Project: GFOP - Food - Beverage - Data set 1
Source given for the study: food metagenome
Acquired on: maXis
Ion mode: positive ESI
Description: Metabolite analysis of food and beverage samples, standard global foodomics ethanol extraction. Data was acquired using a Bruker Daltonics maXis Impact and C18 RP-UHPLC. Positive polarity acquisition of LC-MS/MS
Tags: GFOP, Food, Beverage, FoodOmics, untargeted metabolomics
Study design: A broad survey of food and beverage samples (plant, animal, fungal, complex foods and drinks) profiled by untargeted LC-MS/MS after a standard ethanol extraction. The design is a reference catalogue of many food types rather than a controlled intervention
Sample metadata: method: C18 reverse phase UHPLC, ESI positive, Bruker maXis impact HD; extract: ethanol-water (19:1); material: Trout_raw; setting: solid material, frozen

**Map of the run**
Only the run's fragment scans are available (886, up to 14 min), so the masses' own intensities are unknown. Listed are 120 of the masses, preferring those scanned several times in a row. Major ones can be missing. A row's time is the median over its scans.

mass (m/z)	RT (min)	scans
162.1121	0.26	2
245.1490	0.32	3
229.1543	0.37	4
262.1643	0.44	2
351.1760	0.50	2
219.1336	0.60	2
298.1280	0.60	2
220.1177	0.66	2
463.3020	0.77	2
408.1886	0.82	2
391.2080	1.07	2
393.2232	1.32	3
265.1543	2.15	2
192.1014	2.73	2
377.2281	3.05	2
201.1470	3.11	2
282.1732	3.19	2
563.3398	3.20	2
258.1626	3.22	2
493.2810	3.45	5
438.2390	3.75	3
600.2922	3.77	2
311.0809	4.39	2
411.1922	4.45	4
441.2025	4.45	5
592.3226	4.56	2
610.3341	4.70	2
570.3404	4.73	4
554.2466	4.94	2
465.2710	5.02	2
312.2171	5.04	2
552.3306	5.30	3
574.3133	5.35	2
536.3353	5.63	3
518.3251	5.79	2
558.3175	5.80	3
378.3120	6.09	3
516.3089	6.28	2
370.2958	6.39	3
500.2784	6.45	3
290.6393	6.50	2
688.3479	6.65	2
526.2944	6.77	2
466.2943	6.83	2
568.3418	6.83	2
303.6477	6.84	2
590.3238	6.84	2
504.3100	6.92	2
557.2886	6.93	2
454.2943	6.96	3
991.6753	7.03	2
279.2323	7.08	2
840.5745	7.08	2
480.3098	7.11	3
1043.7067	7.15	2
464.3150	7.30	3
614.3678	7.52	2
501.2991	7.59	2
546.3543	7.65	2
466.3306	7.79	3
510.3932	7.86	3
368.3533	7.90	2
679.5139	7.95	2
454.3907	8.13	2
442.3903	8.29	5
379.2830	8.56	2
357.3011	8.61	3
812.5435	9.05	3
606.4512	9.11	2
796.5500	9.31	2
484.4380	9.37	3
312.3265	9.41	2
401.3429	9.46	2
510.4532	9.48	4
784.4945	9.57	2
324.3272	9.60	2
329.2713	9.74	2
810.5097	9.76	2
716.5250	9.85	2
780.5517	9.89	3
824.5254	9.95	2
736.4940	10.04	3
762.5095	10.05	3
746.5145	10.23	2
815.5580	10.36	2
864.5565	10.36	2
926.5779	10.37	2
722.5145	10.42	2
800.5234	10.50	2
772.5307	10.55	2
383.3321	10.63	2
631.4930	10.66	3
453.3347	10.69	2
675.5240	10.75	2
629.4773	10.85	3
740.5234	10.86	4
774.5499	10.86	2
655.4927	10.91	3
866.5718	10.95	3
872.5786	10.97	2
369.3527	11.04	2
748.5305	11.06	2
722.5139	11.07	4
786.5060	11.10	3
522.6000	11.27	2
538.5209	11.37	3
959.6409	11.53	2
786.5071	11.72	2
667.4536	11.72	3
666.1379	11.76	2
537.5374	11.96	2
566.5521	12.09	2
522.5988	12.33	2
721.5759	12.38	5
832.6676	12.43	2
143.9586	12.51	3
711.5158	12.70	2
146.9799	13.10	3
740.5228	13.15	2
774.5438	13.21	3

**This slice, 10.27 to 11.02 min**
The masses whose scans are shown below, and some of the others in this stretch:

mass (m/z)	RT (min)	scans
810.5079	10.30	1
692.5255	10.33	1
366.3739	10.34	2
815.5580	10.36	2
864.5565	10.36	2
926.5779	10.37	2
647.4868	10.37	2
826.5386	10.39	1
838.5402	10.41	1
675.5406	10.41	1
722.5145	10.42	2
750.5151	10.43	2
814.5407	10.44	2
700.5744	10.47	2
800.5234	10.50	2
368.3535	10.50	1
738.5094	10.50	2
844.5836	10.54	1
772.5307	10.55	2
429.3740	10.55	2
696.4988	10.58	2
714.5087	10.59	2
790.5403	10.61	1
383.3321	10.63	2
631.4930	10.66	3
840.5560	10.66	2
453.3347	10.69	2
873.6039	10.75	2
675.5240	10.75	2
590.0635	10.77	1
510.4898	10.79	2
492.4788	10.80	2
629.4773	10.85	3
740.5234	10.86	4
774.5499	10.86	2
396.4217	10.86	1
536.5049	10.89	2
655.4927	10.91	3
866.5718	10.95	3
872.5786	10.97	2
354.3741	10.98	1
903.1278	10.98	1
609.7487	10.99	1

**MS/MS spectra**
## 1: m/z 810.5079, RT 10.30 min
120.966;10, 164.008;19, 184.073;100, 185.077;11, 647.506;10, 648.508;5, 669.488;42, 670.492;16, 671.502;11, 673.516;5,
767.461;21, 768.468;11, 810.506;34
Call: Ion formula C45H74NNaO8P+; adduct and structure open. Likely class: Glycerophospholipids.
Fragment ions:
m/z 164.008 C2H8NNaO4P+
m/z 673.516 C43H70NaO4+
m/z 767.461 C43H69NaO8P+
m/z 768.468 C43H70NaO8P+•
m/z 810.506 C45H74NNaO8P+ precursor

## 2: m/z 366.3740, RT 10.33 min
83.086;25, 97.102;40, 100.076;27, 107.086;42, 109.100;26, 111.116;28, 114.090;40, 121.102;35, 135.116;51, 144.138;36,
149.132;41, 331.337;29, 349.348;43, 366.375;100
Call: Tentatively the lipid FA 24:1 amide (C24H47NO, [M+H]+).
Fragment ions:
m/z 83.086 C6H11+
m/z 97.102 C7H13+
m/z 100.076 C5H10NO+
m/z 107.086 C8H11+
m/z 111.116 C8H15+
m/z 121.102 C9H13+
m/z 135.116 C10H15+
m/z 144.138 C8H18NO+
m/z 149.132 C11H17+
m/z 331.337 C24H43+
m/z 349.348 C24H45O+
m/z 366.375 C24H48NO+ precursor

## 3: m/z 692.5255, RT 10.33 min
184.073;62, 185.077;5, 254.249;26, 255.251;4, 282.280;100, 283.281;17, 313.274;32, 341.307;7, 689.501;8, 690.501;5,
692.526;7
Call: Level 3: PC 29:0 | C37H74NO8P | [M+H]+.
Fragment ions:
m/z 254.249 C16H32NO+
m/z 282.280 C18H36NO+
m/z 313.274 C19H37O3+
m/z 341.307 C21H41O3+
m/z 692.526 C37H75NO8P+ precursor

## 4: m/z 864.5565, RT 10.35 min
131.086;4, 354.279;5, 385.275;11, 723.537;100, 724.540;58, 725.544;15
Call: PE 46:12, C51H78NO8P, [M+H]+; phosphatidylethanolamine by its class-specific fragments.
Fragment ions:
m/z 131.086 C10H11+
m/z 385.275 C25H37O3+
m/z 723.537 C49H71O4+

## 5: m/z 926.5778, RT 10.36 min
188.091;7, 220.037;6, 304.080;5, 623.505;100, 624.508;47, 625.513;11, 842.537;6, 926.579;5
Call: [M+H]+ of C49H84NO13P; a weak lead is CCC=CCC=CCC=CCC=CCC=CCC=CCCC(=O)OC(COC(=O)CCCCCCCCCCCCCCC)COP(=O)(O)OCCNCC1(O)OCC(O)C(O)C1O or something close to it. Likely class: Glycerophospholipids.
Fragment ions:
m/z 188.091 C8H14NO4+
m/z 220.037 C7H11NO5P+
m/z 926.579 C49H85NO13P+ precursor

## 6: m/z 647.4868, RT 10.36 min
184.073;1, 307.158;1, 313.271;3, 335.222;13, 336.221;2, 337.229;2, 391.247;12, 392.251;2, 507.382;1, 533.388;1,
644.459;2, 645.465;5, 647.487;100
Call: Ion C37H68NaO7+, likely [M+Na]+ of C37H68O7; structure open.
Fragment ions:
m/z 391.247 C21H36NaO5+
m/z 647.487 C37H68NaO7+ precursor

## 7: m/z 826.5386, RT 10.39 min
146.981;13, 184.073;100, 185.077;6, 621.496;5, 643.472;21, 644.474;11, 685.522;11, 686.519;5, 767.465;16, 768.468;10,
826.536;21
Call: Ion formula C46H78NNaO8P+; adduct and structure open. Likely class: Glycerophospholipids. This scan alone may not settle the call.
Fragment ions:
m/z 146.981 C2H5NaO4P+
m/z 621.496 C36H71NaO4P+
m/z 686.519 C45H68NO4+
m/z 767.465 C43H69NaO8P+
m/z 826.536 C46H78NNaO8P+ precursor

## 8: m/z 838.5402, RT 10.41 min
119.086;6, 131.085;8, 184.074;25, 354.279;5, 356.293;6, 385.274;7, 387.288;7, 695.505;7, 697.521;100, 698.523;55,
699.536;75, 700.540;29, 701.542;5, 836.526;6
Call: Ion formula C49H77NO8P+; adduct and structure open. Likely class: Glycerophospholipids.
Fragment ions:
m/z 119.086 C9H11+
m/z 131.085 C10H11+
m/z 356.293 C24H38NO+
m/z 387.288 C25H39O3+
m/z 697.521 C47H69O4+
m/z 699.536 C47H71O4+

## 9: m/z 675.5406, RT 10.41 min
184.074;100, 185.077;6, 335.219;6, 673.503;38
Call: Ion C37H76N2O6P+, likely [M+H]+ of C37H75N2O6P; structure open. Likely class: Sphingolipids.

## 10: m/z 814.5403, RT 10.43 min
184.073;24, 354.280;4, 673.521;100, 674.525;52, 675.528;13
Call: Ion formula C47H77NO8P+; adduct and structure open. Likely class: Glycerophospholipids.
Fragment ions:
m/z 354.280 C24H36NO+
m/z 673.521 C45H69O4+

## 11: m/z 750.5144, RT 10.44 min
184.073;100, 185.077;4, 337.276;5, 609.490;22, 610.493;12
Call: Best ion formula, uncertain: C42H73NO8P+. This scan alone may not settle the call.
Fragment ions:
m/z 337.276 C21H37O3+
m/z 609.490 C40H65O4+

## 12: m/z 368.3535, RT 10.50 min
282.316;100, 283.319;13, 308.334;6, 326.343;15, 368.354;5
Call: Ion formula C23H46NO2+; adduct and structure open.
Fragment ions:
m/z 282.316 C19H40N+
m/z 326.343 C21H44NO+
m/z 368.354 C23H46NO2+ precursor

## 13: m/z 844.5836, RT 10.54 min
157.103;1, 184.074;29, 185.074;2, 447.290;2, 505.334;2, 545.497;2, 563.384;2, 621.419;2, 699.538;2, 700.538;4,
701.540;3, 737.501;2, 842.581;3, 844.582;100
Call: Best ion formula, uncertain: C49H83NO8P+. This scan alone may not settle the call.
Fragment ions:
m/z 505.334 C33H45O4+
m/z 563.384 C33H56O5P+
m/z 699.538 C47H71O4+
m/z 844.582 C49H83NO8P+ precursor

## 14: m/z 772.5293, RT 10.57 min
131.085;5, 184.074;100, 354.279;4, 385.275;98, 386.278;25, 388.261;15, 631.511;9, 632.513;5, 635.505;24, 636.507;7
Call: Ion formula C45H75NO7P+; adduct and structure open. Likely class: Glycerophospholipids.
Fragment ions:
m/z 131.085 C10H11+
m/z 385.275 C25H37O3+
m/z 631.511 C43H67O3+

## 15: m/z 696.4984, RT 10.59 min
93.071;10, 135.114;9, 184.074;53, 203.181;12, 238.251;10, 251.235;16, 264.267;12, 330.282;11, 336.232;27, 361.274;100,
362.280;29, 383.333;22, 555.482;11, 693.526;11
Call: Ion formula C39H71NO7P+; adduct and structure open. Likely class: Glycerophospholipids.
Fragment ions:
m/z 251.235 C17H31O+
m/z 264.267 C18H34N+
m/z 330.282 C22H36NO+
m/z 361.274 C23H37O3+
m/z 383.333 C27H43O+

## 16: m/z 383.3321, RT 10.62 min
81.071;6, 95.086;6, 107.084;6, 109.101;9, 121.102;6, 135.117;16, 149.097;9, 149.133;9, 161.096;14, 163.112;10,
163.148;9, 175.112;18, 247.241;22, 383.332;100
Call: Ion formula C27H43O+; adduct and structure open. Likely class: Steroids and steroid derivatives.
Fragment ions:
m/z 81.071 C6H9+
m/z 95.086 C7H11+
m/z 109.101 C8H13+
m/z 121.102 C9H13+
m/z 135.117 C10H15+
m/z 149.097 C10H13O+
m/z 149.133 C11H17+
m/z 161.096 C11H13O+
m/z 163.112 C11H15O+
m/z 163.148 C12H19+
m/z 175.112 C12H15O+
m/z 247.241 C18H31+
m/z 383.332 C27H43O+ precursor

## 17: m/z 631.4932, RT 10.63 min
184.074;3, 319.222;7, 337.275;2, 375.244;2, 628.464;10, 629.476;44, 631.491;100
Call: Ion formula C37H68NaO6+; adduct and structure open.

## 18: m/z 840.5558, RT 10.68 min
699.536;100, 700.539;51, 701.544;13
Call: Lipid: PE 44:10 (C49H78NO8P, [M+H]+). Sum composition; the individual chains are not resolved.
Fragment ions:
m/z 699.536 C47H71O4+

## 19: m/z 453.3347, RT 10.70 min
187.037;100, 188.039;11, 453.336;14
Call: Best ion formula, uncertain: C28H46NaO3+.
Fragment ions:
m/z 187.037 C9H8NaO3+
m/z 453.336 C28H46NaO3+ precursor
Possible structures for C28H46O3 [M+Na]+ (probability):
Cc1c(O)cc2c(c1C=O)OC(C)(CCCC(C)CCCC(C)CCCC(C)C)CC2, p=0.11
Cc1cc(O)c(C=O)c2c1OC(C)(CCCC(C)CCCC(C)CCCC(C)C)CC2, p=0.10
CC(=O)c1c(O)ccc2c1OC(C)(CCCC(C)CCCC(C)CCCC(C)C)CC2, p=0.06
CC(=O)c1cc2c(cc1O)OC(C)(CCCC(C)CCCC(C)CCCC(C)C)CC2, p=0.04
other, p=0.69

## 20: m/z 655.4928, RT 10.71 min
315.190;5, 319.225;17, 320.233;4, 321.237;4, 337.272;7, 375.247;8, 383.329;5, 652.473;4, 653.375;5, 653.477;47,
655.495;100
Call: Best ion formula, uncertain: C39H68NaO6+.

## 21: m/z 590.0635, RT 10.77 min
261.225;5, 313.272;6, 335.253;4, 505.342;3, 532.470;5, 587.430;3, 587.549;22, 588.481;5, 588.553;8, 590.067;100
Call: Reads as inorganic or metal-containing ion. This scan alone may not settle the call.

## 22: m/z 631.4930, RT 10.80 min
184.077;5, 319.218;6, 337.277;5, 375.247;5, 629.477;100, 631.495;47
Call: Best ion formula, uncertain: C39H67O6+.

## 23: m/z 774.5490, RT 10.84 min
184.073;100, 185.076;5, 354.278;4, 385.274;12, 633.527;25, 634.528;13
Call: Best ion formula, uncertain: C45H77NO7P+. Likely class: Glycerophospholipids.
Fragment ions:
m/z 633.527 C43H69O3+

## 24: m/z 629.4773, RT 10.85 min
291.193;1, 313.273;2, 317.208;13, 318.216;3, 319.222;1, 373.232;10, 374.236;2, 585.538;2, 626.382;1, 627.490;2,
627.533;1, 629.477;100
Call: Ion formula C37H66NaO6+; adduct and structure open. This scan alone may not settle the call.

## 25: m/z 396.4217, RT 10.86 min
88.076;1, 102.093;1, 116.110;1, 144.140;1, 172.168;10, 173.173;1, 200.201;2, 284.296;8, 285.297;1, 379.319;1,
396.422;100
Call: Best ion formula, uncertain: C26H54NO+. This scan alone may not settle the call.

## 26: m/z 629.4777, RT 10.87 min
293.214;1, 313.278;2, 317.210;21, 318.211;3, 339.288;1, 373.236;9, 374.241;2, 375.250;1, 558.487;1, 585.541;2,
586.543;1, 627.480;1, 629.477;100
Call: Best ion formula, uncertain: C37H66NaO6+.
Fragment ions:
m/z 373.236 C21H34NaO4+
m/z 375.250 C21H36NaO4+
m/z 629.477 C37H66NaO6+ precursor

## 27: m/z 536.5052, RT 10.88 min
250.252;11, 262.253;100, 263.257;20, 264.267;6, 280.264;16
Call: Tentatively the lipid Cer 34:2;O2 (C34H65NO3, [M+H]+).
Fragment ions:
m/z 250.252 C17H32N+
m/z 262.253 C18H32N+
m/z 280.264 C18H34NO+

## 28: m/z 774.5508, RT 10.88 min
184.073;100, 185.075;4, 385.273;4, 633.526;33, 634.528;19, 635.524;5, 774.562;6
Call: Best ion formula, uncertain: C45H77NO7P+. Likely class: Glycerophospholipids.
Fragment ions:
m/z 633.526 C43H69O3+

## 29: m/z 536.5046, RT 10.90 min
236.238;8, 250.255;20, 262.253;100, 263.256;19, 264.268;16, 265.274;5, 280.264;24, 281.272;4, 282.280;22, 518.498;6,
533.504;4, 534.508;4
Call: Tentatively the lipid Cer 34:2;O2 (C34H65NO3, [M+H]+).
Fragment ions:
m/z 236.238 C16H30N+
m/z 262.253 C18H32N+
m/z 264.268 C18H34N+
m/z 280.264 C18H34NO+
m/z 282.280 C18H36NO+

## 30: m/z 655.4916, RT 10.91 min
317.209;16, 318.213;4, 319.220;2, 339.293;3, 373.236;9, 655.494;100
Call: Best ion formula, uncertain: C39H68NaO6+.
Fragment ions:
m/z 317.209 C18H30NaO3+
m/z 655.494 C39H68NaO6+ precursor

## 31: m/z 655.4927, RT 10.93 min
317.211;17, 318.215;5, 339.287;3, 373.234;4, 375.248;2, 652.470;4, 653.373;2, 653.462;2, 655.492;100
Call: Best ion formula, uncertain: C39H68NaO6+.
Fragment ions:
m/z 339.287 C19H40NaO3+
m/z 373.234 C21H34NaO4+
m/z 375.248 C21H36NaO4+
m/z 655.492 C39H68NaO6+ precursor

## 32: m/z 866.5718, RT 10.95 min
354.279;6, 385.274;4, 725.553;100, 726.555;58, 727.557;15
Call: PE 46:11, C51H80NO8P, [M+H]+; phosphatidylethanolamine by its class-specific fragments.
Fragment ions:
m/z 725.553 C49H73O4+

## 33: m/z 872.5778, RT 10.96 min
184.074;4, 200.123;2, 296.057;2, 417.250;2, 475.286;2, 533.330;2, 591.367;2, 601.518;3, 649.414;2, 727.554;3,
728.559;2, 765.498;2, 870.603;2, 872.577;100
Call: Best ion formula, uncertain: C50H83NO9P+. This scan alone may not settle the call.
Fragment ions:
m/z 296.057 C16H10NO5+
m/z 533.330 C34H45O5+
m/z 601.518 C39H69O4+
m/z 872.577 C50H83NO9P+ precursor

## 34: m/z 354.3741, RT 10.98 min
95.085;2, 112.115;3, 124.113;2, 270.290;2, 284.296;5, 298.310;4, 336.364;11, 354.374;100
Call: Ion C23H48NO+, likely [M+H]+ of C23H47NO; structure open.
Fragment ions:
m/z 95.085 C7H11+
m/z 124.113 C8H14N+
m/z 284.296 C18H38NO+
m/z 298.310 C19H40NO+
m/z 336.364 C23H46N+
m/z 354.374 C23H48NO+ precursor

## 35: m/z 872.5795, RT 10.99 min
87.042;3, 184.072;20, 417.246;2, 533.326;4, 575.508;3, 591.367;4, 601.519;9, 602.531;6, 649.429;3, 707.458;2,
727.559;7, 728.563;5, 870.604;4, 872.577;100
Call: Best ion formula, uncertain: C50H83NO9P+. This scan alone may not settle the call.
Fragment ions:
m/z 601.519 C39H69O4+
m/z 872.577 C50H83NO9P+ precursor

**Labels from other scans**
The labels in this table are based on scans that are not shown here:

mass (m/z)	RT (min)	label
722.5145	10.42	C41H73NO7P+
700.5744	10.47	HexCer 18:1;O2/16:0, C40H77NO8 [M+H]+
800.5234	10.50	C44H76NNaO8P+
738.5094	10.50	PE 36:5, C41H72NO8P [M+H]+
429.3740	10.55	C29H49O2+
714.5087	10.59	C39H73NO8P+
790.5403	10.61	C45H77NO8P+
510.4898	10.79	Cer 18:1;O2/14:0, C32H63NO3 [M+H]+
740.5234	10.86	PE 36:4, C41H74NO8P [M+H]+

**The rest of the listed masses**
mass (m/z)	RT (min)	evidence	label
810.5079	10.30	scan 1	C45H74NNaO8P+
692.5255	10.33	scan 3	PC 29:0, C37H74NO8P [M+H]+
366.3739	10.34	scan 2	tentatively FA 24:1 amide, C24H47NO [M+H]+, usually a lab contaminant
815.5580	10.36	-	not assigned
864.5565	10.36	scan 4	PE 46:12, C51H78NO8P [M+H]+
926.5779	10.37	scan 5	tentatively CCC=CCC=CCC=CCC=CCC=CCC=CCCC(=O)OC(COC(=O)CCCCCCCCCCCCCCC)COP(=O)(O)OCCNCC1(O)OCC(O)C(O)C1O or an isomer, C49H84NO13P [M+H]+
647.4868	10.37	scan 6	probably C37H68O7 [M+Na]+
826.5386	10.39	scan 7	probably C46H78NNaO8P+
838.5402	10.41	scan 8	C49H77NO8P+
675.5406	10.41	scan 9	probably C37H75N2O6P [M+H]+
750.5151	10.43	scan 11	tentatively C42H73NO8P+
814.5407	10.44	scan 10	C47H77NO8P+
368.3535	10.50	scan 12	C23H46NO2+
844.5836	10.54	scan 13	tentatively C49H83NO8P+
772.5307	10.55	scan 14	C45H75NO7P+
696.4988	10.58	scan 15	C39H71NO7P+
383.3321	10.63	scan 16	C27H43O+
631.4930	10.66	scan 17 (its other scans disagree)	probably C37H68NaO6+
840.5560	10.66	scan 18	PE 44:10, C49H78NO8P [M+H]+
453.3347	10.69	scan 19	tentatively C28H46NaO3+
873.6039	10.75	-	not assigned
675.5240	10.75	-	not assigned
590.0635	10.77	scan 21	probably an inorganic or metal-containing ion
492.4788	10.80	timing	probably [M+H-H2O]+ of the molecule that gives 510.4898 (Cer 18:1;O2/14:0)
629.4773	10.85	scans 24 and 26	probably C37H66NaO6+
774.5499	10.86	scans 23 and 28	tentatively C45H77NO7P+
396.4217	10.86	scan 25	tentatively C26H54NO+
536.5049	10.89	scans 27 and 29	tentatively Cer 34:2;O2, C34H65NO3 [M+H]+
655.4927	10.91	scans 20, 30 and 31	tentatively C39H68NaO6+
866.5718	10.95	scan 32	PE 46:11, C51H80NO8P [M+H]+
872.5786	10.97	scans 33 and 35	tentatively C50H83NO9P+
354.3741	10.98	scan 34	probably C23H47NO [M+H]+
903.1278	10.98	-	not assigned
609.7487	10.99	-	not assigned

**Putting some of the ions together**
- At 10.79 min, 2 masses probably come from one molecule, Cer 18:1;O2/14:0 (C32H63NO3): 510.4898 [M+H]+ and 492.4788 [M+H-H2O]+.